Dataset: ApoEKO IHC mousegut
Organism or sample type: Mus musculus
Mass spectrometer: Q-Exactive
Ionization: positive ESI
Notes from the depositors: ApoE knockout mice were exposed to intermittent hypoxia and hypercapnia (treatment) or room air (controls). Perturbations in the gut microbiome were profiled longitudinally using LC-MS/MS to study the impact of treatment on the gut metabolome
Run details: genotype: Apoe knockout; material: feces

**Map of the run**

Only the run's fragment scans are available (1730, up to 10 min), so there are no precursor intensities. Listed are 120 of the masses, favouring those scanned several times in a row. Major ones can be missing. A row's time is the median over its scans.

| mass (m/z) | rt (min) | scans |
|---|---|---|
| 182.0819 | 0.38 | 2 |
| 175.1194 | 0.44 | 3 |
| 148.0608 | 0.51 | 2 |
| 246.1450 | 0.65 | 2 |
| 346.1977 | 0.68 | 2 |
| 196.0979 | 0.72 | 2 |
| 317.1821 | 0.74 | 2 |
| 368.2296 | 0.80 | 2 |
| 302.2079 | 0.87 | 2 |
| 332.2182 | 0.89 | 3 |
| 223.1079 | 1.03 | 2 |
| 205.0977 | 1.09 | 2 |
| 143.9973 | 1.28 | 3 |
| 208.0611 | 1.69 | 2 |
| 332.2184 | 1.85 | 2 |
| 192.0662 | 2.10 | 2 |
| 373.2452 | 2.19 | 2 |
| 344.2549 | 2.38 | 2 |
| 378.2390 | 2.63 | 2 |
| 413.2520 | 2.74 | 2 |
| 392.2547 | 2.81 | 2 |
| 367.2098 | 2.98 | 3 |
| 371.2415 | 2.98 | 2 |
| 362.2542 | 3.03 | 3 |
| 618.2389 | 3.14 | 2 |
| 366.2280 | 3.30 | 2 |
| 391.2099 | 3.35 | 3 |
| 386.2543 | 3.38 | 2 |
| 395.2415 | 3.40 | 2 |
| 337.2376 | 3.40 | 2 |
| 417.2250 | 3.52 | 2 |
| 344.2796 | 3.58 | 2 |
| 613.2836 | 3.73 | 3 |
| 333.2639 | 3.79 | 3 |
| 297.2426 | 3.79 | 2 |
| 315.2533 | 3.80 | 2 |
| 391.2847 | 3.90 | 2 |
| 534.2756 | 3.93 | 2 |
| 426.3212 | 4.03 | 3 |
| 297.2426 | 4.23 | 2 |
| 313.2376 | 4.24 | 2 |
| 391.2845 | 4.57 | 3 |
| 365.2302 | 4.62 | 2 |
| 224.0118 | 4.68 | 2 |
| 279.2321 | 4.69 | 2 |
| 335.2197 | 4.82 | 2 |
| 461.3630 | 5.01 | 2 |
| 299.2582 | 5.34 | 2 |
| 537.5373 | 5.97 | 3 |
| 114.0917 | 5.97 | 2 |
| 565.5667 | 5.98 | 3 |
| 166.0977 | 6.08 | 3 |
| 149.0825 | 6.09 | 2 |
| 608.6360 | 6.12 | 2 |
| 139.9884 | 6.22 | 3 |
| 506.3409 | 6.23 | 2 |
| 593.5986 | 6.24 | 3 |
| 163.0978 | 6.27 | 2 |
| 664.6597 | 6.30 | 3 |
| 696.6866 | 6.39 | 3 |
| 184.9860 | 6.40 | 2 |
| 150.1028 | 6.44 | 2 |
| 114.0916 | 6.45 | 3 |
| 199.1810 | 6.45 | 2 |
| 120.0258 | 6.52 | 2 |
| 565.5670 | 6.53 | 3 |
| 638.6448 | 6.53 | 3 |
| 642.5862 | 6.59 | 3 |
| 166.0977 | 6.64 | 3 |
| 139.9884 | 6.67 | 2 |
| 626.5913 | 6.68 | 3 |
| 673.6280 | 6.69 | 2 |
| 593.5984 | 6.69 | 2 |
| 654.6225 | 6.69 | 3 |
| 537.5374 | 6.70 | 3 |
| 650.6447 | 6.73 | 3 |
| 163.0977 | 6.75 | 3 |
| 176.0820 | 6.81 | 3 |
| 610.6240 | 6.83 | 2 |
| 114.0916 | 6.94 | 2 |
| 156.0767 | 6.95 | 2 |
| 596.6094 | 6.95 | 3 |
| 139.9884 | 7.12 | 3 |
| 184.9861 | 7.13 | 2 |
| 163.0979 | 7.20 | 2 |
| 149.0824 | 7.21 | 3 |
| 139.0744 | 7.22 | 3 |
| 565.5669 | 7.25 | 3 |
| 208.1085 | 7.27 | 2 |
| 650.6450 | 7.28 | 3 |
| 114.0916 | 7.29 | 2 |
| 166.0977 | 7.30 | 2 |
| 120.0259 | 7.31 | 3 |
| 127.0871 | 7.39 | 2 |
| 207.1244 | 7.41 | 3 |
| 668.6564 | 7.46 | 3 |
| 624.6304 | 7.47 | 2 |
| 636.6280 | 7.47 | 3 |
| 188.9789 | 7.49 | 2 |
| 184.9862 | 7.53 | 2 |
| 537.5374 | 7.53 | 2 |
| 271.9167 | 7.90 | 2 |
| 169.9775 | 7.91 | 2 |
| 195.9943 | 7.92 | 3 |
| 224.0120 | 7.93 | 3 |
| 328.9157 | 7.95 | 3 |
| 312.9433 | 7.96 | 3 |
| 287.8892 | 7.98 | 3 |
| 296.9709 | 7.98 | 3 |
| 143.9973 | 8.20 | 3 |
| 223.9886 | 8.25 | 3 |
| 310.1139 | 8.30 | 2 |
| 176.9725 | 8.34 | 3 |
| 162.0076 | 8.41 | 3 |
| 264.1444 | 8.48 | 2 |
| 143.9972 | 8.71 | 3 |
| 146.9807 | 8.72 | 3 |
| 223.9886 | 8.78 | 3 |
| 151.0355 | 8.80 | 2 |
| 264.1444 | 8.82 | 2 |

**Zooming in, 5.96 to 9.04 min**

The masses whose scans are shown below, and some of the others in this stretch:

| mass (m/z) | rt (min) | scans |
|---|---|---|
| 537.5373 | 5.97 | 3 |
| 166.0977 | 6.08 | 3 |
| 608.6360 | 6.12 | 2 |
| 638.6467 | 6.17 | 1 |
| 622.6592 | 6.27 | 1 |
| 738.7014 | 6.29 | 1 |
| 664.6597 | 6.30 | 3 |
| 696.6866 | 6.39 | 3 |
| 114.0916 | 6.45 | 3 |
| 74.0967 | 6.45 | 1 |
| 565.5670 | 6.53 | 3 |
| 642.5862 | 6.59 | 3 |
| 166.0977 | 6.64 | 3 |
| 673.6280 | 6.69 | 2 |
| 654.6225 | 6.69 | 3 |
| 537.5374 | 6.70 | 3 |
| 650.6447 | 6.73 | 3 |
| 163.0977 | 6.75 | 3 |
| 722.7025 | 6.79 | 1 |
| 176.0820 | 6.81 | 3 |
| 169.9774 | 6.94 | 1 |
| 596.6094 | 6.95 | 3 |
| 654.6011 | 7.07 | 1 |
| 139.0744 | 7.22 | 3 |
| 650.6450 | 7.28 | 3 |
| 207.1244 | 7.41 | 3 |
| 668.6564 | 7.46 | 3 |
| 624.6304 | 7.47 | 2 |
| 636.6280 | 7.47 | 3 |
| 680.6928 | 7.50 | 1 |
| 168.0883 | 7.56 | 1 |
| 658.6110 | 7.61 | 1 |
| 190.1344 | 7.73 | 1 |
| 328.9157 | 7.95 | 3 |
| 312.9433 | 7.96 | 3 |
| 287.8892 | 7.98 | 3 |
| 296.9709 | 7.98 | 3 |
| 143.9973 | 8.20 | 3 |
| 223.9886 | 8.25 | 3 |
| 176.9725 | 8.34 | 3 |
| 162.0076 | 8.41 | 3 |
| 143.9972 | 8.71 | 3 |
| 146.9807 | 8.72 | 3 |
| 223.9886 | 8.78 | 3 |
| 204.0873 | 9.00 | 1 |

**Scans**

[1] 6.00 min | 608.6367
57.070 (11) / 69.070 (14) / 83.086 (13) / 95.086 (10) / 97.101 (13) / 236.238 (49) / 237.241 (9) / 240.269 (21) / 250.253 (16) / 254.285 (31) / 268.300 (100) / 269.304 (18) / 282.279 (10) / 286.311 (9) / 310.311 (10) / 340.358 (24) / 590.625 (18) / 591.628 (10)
Candidate ion formulas, none certain: C40H82NO2+ 0.81. Top candidate: [M+H]+ of C40H81NO2. Assuming C40H82NO2+: peaks explained: 268.300 C18H38N+, 254.285 C17H36N+, 236.238 C16H30N+.

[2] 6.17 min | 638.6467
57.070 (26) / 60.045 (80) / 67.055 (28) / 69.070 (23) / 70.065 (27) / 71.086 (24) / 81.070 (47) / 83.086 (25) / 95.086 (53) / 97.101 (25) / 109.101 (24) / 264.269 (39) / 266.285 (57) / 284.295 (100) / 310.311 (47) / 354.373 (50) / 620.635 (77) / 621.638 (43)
Fragments: 620.635 C41H82NO2+, 284.295 C18H38NO+, 60.045 C2H6NO+. Tentatively the lipid Cer 41:0;O2 (C41H83NO3, [M+H]+).

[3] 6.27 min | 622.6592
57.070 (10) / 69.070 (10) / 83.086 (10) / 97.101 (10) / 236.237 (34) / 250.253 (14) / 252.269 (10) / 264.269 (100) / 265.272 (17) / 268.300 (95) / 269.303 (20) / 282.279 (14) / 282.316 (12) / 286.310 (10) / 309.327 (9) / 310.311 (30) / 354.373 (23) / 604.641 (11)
Small ions: 97.101 C7H13+, 83.086 C6H11+, 69.070 C5H9+, 57.070 C4H9+.

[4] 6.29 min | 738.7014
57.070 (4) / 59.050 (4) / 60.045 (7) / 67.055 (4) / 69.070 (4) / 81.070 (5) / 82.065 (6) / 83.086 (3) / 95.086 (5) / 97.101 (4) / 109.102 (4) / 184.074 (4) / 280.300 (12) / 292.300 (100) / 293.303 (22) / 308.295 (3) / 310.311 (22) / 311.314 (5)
Tentatively the lipid Cer 46:1;O4 (C46H91NO5, [M+H]+).

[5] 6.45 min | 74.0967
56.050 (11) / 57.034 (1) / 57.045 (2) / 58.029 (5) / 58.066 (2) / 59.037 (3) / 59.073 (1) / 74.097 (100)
Likely formula C4H11N ([M+H]+, ion C4H12N+).

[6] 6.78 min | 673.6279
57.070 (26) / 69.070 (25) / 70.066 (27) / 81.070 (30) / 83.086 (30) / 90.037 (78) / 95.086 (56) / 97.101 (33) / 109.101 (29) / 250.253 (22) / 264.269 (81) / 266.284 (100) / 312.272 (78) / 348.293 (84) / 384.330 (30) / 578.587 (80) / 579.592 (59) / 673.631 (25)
Small ions: 109.101 C8H13+, 97.101 C7H13+, 95.086 C7H11+, 83.086 C6H11+, 81.070 C6H9+.

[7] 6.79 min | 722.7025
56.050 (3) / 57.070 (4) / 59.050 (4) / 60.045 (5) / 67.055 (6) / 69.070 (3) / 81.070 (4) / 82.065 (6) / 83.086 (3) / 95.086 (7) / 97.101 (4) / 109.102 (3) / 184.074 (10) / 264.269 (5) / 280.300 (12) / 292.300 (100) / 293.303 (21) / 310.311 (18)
Likely formula C46H91NO4 ([M+H]+, ion C46H92NO4+).

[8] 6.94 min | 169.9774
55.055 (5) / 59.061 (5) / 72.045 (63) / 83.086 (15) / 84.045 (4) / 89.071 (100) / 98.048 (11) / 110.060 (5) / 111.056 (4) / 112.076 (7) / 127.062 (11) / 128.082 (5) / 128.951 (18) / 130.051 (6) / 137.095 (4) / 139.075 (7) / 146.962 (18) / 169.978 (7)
Not annotated.

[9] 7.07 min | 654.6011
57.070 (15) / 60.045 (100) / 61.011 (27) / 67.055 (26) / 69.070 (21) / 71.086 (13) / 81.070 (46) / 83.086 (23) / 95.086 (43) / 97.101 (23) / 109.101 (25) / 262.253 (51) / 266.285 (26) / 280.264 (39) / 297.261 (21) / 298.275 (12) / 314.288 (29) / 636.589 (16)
Likely formula C40H79NO5 ([M+H]+, ion C40H80NO5+). Class: Sphingolipids.

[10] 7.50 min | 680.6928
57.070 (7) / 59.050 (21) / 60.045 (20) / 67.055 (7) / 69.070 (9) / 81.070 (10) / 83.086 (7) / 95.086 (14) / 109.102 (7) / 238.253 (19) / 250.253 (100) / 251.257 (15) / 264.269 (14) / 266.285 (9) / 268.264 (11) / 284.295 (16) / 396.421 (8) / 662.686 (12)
Tentatively the lipid Cer 44:0;O2 (C44H89NO3, [M+H]+).

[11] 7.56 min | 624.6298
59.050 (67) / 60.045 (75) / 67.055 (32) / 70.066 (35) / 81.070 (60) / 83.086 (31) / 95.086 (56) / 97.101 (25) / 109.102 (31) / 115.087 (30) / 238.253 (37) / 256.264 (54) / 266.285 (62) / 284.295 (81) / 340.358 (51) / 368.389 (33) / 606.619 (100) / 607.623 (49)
Likely the lipid Cer 40:0;O2 (C40H81NO3, [M+H]+).

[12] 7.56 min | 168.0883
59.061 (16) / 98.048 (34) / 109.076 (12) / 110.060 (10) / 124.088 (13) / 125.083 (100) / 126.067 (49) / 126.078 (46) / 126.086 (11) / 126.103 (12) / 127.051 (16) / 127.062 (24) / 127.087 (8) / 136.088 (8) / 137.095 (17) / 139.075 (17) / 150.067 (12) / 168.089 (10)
Likely formula C6H9N5O ([M+H]+, ion C6H10N5O+).
Structure candidates for C6H9N5O [M+H]+, most likely first:
- n-cyclopropylammeline, Nc1nc(O)nc(NC2CC2)n1 (0.16)
- 2-Amino-2,3,6,7-tetrahydro-1H-pteridin-4-one, NC1NC(=O)C2=NCCN=C2N1 (0.15)
- something else (0.69)

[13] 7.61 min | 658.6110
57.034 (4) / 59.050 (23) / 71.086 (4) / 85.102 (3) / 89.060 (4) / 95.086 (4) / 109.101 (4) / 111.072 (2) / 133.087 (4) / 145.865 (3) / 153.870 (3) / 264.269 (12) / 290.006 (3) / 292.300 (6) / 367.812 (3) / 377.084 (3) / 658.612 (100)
Tentatively the lipid Cer 41:1;O2 (C41H81NO3, [M+Na]+). Another ion of the same compound would help confirm this.

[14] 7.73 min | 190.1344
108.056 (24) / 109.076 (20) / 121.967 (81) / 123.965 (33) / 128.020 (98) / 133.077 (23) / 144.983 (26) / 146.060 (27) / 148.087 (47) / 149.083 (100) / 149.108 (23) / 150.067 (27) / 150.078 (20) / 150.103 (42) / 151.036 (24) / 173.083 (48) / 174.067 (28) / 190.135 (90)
Tentative composition C11H16N3+. This spectrum alone may not be enough to confirm it.

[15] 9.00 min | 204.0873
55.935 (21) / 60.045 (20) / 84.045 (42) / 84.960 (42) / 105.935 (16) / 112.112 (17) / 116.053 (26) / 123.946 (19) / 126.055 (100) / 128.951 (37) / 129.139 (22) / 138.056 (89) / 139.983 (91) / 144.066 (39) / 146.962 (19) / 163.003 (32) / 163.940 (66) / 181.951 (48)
Fragments: 138.056 C7H8NO2+, 126.055 C6H8NO2+, 84.045 C4H6NO+. [M+H-H2O]+ of C8H15NO6; a weak lead is N-acetylglucosamine, CC(=O)NC1C(O)OC(CO)C(O)C1O or something close to it. Some main peaks are unassigned, so the spectrum may be mixed.

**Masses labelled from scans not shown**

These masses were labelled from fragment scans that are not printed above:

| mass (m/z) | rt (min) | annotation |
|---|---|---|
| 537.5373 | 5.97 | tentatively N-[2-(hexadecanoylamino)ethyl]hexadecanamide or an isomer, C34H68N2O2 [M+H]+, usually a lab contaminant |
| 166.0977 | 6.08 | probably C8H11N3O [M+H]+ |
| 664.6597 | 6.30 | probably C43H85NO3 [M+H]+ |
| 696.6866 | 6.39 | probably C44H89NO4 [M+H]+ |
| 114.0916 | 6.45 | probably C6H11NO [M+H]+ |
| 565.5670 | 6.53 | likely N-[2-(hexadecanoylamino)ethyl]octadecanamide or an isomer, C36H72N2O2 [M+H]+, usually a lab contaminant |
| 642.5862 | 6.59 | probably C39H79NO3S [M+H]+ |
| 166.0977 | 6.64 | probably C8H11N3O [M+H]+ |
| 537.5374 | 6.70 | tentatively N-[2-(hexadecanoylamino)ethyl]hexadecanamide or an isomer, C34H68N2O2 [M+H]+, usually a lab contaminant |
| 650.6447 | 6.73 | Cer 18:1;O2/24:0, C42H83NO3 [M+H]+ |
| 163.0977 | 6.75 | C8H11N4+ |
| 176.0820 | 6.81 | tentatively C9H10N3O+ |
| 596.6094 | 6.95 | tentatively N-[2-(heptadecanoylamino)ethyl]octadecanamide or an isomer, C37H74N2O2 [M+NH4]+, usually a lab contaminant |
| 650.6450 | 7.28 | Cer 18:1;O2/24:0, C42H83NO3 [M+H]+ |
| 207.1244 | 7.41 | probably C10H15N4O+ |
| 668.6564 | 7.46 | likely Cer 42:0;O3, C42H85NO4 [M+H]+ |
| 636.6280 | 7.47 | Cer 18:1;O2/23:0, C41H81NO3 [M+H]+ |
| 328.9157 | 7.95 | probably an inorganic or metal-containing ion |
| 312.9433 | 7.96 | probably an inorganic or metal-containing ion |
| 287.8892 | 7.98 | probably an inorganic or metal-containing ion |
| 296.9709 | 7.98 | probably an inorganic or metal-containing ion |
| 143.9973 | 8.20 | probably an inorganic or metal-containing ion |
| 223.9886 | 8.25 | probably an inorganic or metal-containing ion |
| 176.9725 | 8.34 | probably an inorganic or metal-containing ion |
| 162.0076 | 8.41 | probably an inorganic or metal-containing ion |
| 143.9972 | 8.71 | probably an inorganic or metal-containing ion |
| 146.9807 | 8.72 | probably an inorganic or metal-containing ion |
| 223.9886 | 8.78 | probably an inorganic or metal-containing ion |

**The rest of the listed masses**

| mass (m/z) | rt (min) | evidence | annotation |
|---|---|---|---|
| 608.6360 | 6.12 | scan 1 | unlabelled |
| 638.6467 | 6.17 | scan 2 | tentatively Cer 41:0;O2, C41H83NO3 [M+H]+ |
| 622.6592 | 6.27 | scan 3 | unlabelled |
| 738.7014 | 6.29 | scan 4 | tentatively Cer 46:1;O4, C46H91NO5 [M+H]+ |
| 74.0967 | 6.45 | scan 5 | probably C4H11N [M+H]+ |
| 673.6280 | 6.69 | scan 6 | unlabelled |
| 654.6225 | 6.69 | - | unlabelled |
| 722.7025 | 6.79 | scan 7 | probably C46H91NO4 [M+H]+ |
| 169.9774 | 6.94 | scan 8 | unlabelled |
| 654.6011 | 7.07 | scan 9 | probably C40H79NO5 [M+H]+ |
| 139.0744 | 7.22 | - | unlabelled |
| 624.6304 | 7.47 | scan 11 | likely Cer 40:0;O2, C40H81NO3 [M+H]+ |
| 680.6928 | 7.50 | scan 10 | tentatively Cer 44:0;O2, C44H89NO3 [M+H]+ |
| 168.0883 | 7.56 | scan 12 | probably C6H9N5O [M+H]+ |
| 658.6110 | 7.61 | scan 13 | tentatively Cer 41:1;O2, C41H81NO3 [M+Na]+ |
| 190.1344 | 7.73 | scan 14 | tentatively C11H16N3+ |
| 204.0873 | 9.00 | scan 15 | tentatively N-acetylglucosamine or an isomer, C8H15NO6 [M+H-H2O]+ (the spectrum may be mixed) |